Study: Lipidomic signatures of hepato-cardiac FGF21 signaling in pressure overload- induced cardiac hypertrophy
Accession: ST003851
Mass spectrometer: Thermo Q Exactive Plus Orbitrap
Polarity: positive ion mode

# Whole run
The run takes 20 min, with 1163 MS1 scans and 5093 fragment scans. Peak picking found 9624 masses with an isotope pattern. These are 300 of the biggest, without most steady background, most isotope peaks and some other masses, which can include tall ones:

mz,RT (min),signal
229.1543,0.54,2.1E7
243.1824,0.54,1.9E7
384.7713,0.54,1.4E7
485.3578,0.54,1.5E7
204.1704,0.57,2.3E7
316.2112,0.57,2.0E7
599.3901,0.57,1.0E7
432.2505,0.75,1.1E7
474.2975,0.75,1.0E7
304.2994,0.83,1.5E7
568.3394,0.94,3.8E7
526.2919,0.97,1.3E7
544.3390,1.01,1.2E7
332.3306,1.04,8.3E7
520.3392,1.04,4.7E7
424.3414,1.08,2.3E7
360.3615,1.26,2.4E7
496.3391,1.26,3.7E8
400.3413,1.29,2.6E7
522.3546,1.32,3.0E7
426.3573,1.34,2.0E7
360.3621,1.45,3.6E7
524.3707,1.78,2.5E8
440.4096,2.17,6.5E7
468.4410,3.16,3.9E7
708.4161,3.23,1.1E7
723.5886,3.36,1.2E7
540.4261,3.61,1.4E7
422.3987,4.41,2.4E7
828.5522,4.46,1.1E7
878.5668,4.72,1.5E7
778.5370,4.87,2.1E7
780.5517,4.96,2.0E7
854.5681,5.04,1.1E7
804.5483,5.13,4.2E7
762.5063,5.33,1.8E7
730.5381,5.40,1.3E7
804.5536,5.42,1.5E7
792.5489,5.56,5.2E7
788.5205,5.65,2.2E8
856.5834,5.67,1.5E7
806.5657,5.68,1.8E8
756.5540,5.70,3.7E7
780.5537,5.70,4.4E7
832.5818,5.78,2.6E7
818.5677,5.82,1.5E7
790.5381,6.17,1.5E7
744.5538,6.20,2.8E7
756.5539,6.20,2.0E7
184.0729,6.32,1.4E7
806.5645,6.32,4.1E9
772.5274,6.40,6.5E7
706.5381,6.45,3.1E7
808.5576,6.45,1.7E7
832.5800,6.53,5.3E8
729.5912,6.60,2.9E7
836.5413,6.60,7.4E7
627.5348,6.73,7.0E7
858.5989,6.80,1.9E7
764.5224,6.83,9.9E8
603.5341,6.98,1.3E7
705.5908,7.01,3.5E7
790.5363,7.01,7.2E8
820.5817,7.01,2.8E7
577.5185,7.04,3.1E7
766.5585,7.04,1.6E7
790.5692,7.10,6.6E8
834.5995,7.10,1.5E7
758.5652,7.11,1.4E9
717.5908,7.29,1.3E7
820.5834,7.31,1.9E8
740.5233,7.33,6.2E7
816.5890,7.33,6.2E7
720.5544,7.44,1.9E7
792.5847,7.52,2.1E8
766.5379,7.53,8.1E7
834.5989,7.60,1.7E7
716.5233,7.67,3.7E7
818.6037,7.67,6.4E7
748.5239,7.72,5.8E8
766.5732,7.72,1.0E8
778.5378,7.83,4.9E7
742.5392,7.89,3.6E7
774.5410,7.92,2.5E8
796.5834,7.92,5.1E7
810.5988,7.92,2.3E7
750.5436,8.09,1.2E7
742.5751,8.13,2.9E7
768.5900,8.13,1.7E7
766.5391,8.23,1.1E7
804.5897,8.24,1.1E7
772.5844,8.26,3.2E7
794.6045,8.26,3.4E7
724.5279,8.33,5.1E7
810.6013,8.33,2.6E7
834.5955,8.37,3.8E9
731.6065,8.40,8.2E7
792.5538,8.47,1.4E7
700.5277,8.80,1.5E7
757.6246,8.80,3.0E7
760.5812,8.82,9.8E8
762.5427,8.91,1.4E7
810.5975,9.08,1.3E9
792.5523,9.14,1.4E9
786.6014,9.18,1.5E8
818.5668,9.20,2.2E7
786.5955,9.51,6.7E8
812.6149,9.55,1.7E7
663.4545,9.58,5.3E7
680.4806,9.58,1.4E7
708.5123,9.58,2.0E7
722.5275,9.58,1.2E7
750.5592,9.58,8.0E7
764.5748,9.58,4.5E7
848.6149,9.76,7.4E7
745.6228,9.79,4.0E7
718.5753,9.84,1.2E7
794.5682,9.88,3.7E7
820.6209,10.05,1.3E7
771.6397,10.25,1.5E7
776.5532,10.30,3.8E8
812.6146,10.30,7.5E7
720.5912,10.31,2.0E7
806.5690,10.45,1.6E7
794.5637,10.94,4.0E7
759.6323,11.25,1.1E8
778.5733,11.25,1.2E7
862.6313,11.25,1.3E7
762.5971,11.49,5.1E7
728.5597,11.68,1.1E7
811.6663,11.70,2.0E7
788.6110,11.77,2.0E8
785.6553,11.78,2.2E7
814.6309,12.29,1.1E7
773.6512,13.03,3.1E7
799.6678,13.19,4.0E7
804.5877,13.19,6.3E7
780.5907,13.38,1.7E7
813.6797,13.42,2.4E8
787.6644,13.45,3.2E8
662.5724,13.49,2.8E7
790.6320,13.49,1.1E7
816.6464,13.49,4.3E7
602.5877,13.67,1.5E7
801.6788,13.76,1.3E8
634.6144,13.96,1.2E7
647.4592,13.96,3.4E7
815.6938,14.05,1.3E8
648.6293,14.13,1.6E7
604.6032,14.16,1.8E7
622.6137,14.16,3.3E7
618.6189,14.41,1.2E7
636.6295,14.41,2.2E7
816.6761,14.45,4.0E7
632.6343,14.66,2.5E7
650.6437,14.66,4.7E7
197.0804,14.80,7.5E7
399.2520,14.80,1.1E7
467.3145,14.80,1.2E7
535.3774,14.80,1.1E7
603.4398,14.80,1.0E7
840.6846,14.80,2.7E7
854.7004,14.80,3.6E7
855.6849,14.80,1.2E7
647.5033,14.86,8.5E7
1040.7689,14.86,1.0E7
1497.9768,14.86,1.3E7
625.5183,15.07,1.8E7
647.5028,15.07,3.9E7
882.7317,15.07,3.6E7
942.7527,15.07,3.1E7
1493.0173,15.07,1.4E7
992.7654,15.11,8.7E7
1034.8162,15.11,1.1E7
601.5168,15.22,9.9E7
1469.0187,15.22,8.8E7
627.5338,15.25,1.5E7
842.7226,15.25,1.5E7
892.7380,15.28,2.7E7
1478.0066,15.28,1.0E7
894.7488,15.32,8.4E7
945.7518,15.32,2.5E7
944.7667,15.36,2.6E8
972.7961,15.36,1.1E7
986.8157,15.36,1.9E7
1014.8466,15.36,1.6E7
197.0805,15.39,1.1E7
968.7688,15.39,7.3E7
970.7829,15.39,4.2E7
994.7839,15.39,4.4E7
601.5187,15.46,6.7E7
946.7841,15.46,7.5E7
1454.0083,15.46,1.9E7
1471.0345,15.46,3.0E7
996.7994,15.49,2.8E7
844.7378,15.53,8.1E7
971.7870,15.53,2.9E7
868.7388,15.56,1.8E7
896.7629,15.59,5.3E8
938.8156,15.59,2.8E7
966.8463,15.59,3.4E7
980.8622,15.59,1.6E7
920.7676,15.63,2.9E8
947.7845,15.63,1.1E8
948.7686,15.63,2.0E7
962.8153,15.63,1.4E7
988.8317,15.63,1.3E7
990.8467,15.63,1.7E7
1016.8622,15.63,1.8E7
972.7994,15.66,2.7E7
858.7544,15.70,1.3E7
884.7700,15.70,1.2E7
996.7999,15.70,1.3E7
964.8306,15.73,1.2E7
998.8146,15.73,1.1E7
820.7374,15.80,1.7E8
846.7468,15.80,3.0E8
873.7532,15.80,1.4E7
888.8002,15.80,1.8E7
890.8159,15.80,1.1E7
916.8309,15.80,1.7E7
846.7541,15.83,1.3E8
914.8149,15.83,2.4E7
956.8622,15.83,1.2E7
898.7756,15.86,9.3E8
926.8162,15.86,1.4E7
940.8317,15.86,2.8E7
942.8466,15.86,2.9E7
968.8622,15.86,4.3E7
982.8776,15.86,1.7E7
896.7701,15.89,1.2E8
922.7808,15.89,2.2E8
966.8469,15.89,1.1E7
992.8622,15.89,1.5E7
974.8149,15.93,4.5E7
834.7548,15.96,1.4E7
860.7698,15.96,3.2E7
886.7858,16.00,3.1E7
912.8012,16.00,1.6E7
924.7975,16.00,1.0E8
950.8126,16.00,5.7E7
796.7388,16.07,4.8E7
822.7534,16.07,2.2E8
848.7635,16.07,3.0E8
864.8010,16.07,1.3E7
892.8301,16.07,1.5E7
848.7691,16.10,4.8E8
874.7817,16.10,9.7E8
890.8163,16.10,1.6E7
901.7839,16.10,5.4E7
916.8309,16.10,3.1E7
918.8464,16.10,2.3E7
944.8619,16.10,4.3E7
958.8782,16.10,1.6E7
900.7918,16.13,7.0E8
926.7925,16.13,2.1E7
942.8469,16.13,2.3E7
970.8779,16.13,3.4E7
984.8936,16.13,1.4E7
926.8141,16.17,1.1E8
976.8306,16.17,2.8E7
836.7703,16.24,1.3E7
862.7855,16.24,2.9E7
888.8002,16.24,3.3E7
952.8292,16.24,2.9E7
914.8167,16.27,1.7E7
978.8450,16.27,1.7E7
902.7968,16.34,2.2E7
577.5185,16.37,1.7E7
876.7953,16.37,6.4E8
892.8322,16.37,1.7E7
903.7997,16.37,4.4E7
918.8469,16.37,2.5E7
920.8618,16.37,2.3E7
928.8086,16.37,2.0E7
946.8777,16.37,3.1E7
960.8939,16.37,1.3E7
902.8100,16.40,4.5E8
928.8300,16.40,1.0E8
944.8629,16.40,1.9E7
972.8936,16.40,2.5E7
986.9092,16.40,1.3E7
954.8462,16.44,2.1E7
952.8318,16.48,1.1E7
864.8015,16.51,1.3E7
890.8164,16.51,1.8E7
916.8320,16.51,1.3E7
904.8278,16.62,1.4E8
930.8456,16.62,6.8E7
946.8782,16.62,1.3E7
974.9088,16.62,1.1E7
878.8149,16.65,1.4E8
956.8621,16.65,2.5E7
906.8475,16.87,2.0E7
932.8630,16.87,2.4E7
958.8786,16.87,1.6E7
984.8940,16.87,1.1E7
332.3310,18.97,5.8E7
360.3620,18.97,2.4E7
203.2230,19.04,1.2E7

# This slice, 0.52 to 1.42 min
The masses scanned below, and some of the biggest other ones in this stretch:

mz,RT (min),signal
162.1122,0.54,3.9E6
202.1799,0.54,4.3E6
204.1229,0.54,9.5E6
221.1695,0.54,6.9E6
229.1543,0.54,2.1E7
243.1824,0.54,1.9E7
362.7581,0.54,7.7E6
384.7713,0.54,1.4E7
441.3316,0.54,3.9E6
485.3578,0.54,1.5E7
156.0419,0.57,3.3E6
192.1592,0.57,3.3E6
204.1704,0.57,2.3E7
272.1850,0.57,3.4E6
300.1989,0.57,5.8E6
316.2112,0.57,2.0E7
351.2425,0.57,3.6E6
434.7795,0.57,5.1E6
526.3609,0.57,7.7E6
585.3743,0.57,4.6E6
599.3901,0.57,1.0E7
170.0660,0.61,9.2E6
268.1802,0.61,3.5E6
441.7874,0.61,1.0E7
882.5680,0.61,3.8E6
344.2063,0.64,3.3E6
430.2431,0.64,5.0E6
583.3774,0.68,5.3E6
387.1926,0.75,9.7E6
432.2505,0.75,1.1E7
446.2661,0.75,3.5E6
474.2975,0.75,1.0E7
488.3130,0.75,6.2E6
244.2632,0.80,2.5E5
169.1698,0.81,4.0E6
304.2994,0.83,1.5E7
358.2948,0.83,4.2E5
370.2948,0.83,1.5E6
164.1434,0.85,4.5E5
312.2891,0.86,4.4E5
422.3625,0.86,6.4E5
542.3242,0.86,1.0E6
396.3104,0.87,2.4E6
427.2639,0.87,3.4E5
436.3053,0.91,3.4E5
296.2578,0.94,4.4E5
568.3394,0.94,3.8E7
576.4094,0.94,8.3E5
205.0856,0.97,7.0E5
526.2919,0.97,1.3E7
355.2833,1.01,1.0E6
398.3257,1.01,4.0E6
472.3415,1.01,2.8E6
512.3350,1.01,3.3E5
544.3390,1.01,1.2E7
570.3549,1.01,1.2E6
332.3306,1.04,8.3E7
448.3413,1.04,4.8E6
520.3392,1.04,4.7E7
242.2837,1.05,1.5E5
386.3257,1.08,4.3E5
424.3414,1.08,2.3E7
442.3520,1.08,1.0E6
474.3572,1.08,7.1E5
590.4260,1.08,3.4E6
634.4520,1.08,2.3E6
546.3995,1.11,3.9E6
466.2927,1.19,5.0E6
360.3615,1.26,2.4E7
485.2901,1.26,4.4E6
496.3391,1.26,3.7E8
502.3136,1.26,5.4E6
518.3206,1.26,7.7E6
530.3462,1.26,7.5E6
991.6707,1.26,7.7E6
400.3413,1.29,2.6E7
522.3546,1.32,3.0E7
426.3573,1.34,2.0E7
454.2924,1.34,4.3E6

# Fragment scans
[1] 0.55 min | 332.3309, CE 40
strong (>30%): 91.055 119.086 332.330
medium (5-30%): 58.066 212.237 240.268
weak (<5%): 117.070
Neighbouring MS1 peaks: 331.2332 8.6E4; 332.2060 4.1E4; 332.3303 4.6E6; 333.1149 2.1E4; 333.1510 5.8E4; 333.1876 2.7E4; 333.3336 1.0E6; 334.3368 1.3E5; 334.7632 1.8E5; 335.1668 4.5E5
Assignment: Fragments: 119.086 C9H11+, 91.055 C7H7+. Ion formula probably C23H42N+. Estimated probability 0.79.

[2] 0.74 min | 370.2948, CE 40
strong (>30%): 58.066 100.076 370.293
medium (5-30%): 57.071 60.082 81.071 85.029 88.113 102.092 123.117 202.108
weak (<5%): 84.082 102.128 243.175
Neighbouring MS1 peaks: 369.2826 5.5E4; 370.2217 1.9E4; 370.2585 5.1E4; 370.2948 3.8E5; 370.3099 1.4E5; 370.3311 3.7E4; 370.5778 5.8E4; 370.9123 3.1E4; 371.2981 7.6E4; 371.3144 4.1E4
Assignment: Assigned ions: 100.076 C5H10NO+, 88.113 C5H14N+, 58.066 C3H8N+. Composition C21H40NO4+; not identified further. Estimated probability 0.99.

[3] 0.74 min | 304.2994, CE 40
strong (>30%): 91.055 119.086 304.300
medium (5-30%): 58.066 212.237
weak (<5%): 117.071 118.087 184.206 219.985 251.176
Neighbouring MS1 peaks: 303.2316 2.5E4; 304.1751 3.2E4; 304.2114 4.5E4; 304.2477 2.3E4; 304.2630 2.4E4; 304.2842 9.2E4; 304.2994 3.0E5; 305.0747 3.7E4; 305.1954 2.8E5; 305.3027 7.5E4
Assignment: [M]+ of C21H38N: Benzododecinium, CCCCCCCCCCCC[N+](C)(C)Cc1ccccc1, or an isomer much like it. Estimated probability 0.93.

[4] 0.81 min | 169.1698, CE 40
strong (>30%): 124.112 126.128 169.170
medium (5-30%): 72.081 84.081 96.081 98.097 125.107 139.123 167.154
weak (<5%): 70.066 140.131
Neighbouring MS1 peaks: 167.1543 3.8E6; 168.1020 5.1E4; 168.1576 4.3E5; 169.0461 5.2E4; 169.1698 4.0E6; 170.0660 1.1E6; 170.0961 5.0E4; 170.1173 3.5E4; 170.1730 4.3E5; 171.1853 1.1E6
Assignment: Likely formula C10H20N2 ([M+H]+, ion C10H21N2+). Estimated probability 0.92.

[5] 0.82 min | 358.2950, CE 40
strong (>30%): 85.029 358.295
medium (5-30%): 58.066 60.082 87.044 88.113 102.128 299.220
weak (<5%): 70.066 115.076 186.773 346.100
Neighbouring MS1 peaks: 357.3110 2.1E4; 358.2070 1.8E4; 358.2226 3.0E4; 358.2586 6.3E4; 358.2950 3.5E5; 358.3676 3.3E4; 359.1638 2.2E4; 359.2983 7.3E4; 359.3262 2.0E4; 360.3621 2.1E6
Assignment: Lipid: CAR 13:0 (C20H39NO4, [M+H]+). Branching and the place of the chain on the backbone are not determined.

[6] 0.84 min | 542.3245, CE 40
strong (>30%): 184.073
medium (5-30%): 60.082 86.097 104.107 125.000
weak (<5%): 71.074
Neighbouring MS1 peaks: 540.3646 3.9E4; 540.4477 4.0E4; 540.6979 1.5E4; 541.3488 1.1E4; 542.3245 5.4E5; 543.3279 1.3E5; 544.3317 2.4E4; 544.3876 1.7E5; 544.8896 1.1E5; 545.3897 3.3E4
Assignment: Level 3: LPC 20:5 | C28H48NO7P | [M+H]+.

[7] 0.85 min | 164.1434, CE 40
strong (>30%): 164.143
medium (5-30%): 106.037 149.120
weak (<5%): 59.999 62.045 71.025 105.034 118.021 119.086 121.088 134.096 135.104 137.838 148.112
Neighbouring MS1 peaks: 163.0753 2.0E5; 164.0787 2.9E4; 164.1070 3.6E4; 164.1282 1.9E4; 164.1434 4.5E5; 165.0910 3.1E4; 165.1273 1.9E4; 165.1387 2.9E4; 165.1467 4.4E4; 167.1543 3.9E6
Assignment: Likely formula C11H17N ([M+H]+, ion C11H18N+). Estimated probability 0.92.

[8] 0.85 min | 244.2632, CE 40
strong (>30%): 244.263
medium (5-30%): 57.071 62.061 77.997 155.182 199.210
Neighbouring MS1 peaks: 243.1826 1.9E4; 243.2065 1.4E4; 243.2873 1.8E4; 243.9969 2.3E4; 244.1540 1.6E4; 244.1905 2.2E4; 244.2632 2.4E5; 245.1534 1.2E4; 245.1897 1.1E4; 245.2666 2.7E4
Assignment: Composition C15H34NO+; not identified further. Estimated probability 0.92.
Structure candidates for C15H33NO [M+H]+, most likely first: 26% laurixamine, CCCCCCCCCCCCOCCCN | 6% 2-(11-methyldodecoxy)ethanamine, CC(C)CCCCCCCCCCOCCN | 4% 2-tridecoxyethanamine, CCCCCCCCCCCCCOCCN | 64% not listed

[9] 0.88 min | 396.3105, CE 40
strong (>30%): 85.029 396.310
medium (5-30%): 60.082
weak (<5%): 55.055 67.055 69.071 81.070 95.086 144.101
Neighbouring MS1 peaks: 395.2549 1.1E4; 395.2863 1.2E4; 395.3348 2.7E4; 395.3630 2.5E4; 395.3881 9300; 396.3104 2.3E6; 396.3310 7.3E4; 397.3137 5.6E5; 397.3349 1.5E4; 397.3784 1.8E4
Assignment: Composition C23H42NO4+; not identified further. Estimated probability 1.00. Likely class: Fatty Acyls.

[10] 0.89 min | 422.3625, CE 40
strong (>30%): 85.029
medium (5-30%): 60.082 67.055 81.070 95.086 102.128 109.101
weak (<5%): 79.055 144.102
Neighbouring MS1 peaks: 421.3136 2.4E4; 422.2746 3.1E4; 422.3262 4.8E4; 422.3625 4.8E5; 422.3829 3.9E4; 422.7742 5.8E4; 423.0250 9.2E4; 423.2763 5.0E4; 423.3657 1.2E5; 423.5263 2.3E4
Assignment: Composition C26H48NO3+; not identified further. Estimated probability 1.00.
Structure candidates for C26H48NO3 [M]+, most likely first: 14% CCC=CCC=CCC=CCCCCCCCCCOC(CC(=O)O)C[N+](C)(C)C (in silico) | 86% not listed

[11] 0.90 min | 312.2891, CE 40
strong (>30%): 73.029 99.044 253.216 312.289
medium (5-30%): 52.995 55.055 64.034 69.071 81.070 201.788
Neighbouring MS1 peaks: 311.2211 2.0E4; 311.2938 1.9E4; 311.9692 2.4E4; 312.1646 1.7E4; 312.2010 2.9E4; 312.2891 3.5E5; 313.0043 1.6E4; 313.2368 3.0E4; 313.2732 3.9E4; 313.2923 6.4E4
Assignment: Fragments: 253.216 C16H29O2+, 99.044 C5H7O2+, 73.029 C3H5O2+. Likely formula C19H38NO2 ([M]+, ion C19H38NO2+). Estimated probability 0.87.

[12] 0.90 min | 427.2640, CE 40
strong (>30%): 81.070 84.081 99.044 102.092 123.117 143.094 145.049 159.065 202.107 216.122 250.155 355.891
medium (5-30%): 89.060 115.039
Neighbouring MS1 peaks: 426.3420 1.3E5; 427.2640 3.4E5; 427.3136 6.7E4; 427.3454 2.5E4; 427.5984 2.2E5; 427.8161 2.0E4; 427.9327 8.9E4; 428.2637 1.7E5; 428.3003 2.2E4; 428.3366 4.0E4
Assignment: Small ions: 123.117 C9H15+, 115.039 C5H7O3+, 99.044 C5H7O2+, 84.081 C5H10N+, 81.070 C6H9+. No formula scored well. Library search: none. The spectrum may be mixed.

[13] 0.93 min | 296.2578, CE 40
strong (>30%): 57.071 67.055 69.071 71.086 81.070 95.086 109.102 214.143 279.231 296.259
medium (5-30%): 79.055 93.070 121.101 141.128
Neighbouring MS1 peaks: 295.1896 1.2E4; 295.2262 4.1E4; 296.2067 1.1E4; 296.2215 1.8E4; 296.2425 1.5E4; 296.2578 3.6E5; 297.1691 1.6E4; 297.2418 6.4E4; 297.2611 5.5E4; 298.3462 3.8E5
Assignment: Assigned product ions: 279.231 C18H31O2+, 81.070 C6H9+, 67.055 C5H7+, 57.071 C4H9+. Composition C18H34NO2+; not identified further. Estimated probability 1.00.

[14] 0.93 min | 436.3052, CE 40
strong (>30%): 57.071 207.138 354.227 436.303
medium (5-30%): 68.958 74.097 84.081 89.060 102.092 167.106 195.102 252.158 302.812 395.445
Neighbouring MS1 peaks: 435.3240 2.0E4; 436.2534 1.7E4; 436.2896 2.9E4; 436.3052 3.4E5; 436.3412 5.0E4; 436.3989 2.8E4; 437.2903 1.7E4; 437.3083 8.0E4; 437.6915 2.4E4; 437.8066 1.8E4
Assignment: Level 4: C25H42NO5+.

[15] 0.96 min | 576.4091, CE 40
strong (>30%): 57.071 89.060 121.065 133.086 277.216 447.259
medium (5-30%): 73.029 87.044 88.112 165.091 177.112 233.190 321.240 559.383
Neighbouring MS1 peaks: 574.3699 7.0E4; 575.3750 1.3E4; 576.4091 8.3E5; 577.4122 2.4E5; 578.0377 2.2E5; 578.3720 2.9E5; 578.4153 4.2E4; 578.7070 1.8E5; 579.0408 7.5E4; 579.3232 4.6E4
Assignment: Composition C30H58NO9+; not identified further. Estimated probability 1.00.

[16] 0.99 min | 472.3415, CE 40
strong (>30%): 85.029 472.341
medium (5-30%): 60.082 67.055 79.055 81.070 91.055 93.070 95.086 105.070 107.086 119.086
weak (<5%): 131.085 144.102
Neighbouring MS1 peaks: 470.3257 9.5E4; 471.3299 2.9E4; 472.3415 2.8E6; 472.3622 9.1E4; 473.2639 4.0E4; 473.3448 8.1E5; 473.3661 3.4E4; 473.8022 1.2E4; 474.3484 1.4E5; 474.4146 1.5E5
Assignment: Composition C29H46NO4+; not identified further. Estimated probability 1.00.

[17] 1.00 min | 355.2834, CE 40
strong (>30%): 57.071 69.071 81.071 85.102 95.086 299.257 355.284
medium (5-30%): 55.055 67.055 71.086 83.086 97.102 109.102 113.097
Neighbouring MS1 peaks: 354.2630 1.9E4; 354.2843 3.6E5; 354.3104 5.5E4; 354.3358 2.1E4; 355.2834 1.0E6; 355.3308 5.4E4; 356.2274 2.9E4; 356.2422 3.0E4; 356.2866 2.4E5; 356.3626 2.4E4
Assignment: Composition C21H39O4+; not identified further. Estimated probability 1.00.

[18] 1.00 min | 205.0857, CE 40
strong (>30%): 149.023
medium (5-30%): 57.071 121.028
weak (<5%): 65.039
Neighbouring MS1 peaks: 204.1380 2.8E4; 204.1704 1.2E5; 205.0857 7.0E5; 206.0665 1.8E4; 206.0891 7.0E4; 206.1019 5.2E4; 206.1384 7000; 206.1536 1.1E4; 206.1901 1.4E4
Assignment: Composition C12H13O3+; not identified further. Estimated probability 1.00.

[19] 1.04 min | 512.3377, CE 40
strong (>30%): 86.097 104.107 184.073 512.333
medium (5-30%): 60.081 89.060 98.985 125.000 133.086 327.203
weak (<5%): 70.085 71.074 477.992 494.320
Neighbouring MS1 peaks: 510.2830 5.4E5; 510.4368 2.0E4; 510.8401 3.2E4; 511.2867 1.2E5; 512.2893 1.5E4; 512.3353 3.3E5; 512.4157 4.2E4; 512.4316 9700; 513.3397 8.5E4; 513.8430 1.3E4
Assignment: A weak lead: LPC 16:0;O, C24H50NO8P, [M+H]+. Estimated probability 0.96.

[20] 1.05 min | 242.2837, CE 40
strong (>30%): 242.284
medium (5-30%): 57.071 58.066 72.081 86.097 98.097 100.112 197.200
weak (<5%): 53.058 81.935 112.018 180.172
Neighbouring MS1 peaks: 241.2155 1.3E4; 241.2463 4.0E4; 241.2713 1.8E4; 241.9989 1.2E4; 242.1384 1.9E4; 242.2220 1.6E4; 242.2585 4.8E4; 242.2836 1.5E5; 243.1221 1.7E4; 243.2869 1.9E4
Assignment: Peaks explained: 100.112 C6H14N+, 72.081 C4H10N+, 57.071 C4H9+. Composition C16H36N+; not identified further. Estimated probability 0.99.

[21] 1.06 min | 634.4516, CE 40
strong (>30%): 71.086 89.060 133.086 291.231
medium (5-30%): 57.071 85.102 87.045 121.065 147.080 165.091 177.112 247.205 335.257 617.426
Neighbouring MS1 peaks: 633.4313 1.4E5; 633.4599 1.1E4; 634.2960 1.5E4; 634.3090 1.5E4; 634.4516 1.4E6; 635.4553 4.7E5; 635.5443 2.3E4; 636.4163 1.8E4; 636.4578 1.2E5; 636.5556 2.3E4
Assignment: Neutral formula C33H60O10 ([M+NH4]+); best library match Nonoxynol-9, SMILES CCCCCCCCCc1ccc(OCCOCCOCCOCCOCCOCCOCCOCCOCCO)cc1. No standard was run, so an isomer is possible.

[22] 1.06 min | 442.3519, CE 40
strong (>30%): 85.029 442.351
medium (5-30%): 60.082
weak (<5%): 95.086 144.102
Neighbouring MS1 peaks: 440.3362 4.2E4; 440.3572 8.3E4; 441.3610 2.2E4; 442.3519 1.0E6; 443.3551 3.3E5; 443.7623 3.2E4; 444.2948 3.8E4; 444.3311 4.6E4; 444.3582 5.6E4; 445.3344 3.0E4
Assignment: CAR 18:1;O, C25H47NO5, [M+H]+; acylcarnitine by its class-specific fragments. Only the carbons, unsaturation and extra oxygens of the chain are known.

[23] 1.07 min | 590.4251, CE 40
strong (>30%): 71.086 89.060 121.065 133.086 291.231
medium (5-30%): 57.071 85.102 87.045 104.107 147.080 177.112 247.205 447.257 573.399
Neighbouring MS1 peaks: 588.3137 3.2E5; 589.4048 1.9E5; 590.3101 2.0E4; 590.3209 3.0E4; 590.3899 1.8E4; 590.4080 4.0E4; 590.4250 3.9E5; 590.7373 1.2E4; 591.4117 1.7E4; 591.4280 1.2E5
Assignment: Composition C31H60NO9+; not identified further. Estimated probability 1.00. Likely class: Phenol ethers.

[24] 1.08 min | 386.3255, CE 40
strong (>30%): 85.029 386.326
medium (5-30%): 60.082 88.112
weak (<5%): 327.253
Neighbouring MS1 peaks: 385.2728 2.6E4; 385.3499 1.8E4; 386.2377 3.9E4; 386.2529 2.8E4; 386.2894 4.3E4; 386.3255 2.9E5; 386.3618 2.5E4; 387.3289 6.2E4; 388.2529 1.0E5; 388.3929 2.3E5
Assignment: Lipid: CAR 15:0 (C22H43NO4, [M+H]+). The spectrum gives chain length, not branching or attachment site.

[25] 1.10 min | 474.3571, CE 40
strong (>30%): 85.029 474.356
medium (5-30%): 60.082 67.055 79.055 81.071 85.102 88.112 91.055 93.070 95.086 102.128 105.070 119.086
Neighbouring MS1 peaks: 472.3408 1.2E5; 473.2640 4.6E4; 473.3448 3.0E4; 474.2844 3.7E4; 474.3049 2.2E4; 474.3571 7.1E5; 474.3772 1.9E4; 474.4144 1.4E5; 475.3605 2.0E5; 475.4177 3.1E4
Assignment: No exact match. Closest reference: CAR 20:4 ([M+H]+ 448.3421), shifted by +26.0157 (+C2H2). (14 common, 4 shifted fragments) Formula C29H47NO4, [M+H]+. The scaffold is a hypothesis.

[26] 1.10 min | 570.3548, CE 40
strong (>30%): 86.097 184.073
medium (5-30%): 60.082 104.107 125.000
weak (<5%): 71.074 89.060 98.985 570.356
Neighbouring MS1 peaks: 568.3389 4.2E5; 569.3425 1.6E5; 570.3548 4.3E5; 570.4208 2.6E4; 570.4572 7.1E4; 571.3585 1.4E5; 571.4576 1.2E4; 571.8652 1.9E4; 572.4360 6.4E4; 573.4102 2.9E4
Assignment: Level 3: LPC 22:5 | C30H52NO7P | [M+H]+. Double-bond position and branching are not determined.

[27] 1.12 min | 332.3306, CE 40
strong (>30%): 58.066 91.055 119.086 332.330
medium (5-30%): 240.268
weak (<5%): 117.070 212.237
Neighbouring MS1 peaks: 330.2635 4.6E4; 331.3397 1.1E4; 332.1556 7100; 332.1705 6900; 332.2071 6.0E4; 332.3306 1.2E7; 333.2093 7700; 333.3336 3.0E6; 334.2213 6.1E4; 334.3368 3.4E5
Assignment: Ion formula probably C23H42N+. Estimated probability 0.79.
Structure candidates for C23H42N [M]+, most likely first: 27% dodecyl-[(4-ethylphenyl)methyl]-dimethylazanium, CCCCCCCCCCCC[N+](C)(C)Cc1ccc(CC)cc1 | 8% Benzyl-dimethyl-tetradecylammonium, CCCCCCCCCCCCCC[N+](C)(C)Cc1ccccc1 | 6% dodecyl-dimethyl-(1-phenylpropan-2-yl)azanium, CCCCCCCCCCCC[N+](C)(C)C(C)Cc1ccccc1 | 59% not listed

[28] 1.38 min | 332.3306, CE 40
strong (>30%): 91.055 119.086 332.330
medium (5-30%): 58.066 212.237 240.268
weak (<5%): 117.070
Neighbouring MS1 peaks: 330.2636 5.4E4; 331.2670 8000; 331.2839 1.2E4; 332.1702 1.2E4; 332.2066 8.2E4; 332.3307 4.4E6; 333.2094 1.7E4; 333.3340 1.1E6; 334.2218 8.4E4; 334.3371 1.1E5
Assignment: Ion formula probably C23H42N+. Estimated probability 0.79.

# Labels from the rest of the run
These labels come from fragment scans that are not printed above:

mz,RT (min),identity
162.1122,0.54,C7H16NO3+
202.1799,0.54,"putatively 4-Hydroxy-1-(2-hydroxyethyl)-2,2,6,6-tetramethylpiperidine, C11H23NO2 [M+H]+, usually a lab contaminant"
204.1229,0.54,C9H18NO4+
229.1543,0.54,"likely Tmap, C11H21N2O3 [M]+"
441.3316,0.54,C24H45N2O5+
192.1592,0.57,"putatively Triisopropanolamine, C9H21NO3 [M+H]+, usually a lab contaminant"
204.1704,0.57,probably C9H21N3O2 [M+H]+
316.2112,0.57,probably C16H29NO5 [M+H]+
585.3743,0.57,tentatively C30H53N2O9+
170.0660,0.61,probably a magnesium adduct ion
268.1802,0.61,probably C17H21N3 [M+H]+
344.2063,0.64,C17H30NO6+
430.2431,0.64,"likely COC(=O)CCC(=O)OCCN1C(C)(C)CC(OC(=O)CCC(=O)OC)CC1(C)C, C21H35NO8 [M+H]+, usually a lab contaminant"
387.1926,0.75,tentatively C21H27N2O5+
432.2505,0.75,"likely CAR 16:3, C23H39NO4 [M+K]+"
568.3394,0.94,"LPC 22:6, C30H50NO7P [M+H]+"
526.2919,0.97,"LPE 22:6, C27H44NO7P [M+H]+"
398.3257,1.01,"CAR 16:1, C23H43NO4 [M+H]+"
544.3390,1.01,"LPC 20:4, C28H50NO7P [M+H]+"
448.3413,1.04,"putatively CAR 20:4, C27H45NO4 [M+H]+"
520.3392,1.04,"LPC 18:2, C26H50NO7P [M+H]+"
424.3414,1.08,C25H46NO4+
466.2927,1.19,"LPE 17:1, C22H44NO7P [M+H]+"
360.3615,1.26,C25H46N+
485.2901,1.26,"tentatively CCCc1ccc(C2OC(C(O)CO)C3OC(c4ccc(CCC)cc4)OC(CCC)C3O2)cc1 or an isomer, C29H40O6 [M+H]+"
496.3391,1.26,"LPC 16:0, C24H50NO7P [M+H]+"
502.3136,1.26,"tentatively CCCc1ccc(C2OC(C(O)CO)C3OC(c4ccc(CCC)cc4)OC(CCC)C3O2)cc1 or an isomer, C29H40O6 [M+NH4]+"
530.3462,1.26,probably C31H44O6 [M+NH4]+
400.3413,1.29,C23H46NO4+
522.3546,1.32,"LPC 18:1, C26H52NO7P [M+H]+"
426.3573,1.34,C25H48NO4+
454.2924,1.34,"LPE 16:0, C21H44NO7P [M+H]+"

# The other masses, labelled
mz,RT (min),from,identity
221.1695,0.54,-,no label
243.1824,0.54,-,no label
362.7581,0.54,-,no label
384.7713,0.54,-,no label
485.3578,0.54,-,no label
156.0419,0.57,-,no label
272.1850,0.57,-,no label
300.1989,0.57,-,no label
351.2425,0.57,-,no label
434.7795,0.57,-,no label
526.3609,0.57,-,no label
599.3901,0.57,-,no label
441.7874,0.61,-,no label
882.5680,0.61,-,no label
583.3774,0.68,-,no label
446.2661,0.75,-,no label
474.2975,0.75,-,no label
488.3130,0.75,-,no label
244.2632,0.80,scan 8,C15H34NO+
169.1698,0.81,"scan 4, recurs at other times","probably C10H20N2 [M+H]+ (perhaps background, or a peak's tail)"
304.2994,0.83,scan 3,"Benzododecinium or an isomer, C21H38N [M]+, usually a lab contaminant"
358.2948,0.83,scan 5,"CAR 13:0, C20H39NO4 [M+H]+"
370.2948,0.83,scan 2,"C21H40NO4+, in a PEG-type series, so probably a contaminant"
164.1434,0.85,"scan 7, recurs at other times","probably C11H17N [M+H]+ (perhaps background, or a peak's tail)"
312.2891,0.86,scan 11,probably C19H38NO2 [M]+
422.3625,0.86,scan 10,C26H48NO3+
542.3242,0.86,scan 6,"LPC 20:5, C28H48NO7P [M+H]+"
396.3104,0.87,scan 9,C23H42NO4+
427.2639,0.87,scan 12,no label
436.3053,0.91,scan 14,C25H42NO5+
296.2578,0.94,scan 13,C18H34NO2+
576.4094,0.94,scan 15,C30H58NO9+
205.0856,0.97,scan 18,C12H13O3+
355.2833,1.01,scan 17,C21H39O4+
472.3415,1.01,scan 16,C29H46NO4+
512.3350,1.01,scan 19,"tentatively LPC 16:0;O, C24H50NO8P [M+H]+"
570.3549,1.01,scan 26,"LPC 22:5, C30H52NO7P [M+H]+"
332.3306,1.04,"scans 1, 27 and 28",tentatively C23H42N+
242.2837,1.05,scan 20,C16H36N+
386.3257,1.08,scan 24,"CAR 15:0, C22H43NO4 [M+H]+"
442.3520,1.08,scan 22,"CAR 18:1;O, C25H47NO5 [M+H]+"
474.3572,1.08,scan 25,probably C29H47NO4 [M+H]+
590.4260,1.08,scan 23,"C31H60NO9+, in a PEG-type series, so probably a contaminant"
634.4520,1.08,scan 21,"putatively Nonoxynol-9, C33H60O10 [M+NH4]+, usually a lab contaminant"
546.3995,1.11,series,"likely an ethoxylated polymer, one of a series with steps of C2H4O"
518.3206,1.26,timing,probably [M+Na]+ of the molecule that gives 496.3391 (LPC 16:0)
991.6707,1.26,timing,probably [2M+H]+ of the molecule that gives 496.3391 (LPC 16:0)

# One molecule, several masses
- At 1.26 min, 3 masses probably come from one molecule, LPC 16:0 (C24H50NO7P): 496.3391 [M+H]+, 518.3206 [M+Na]+ and 991.6707 [2M+H]+.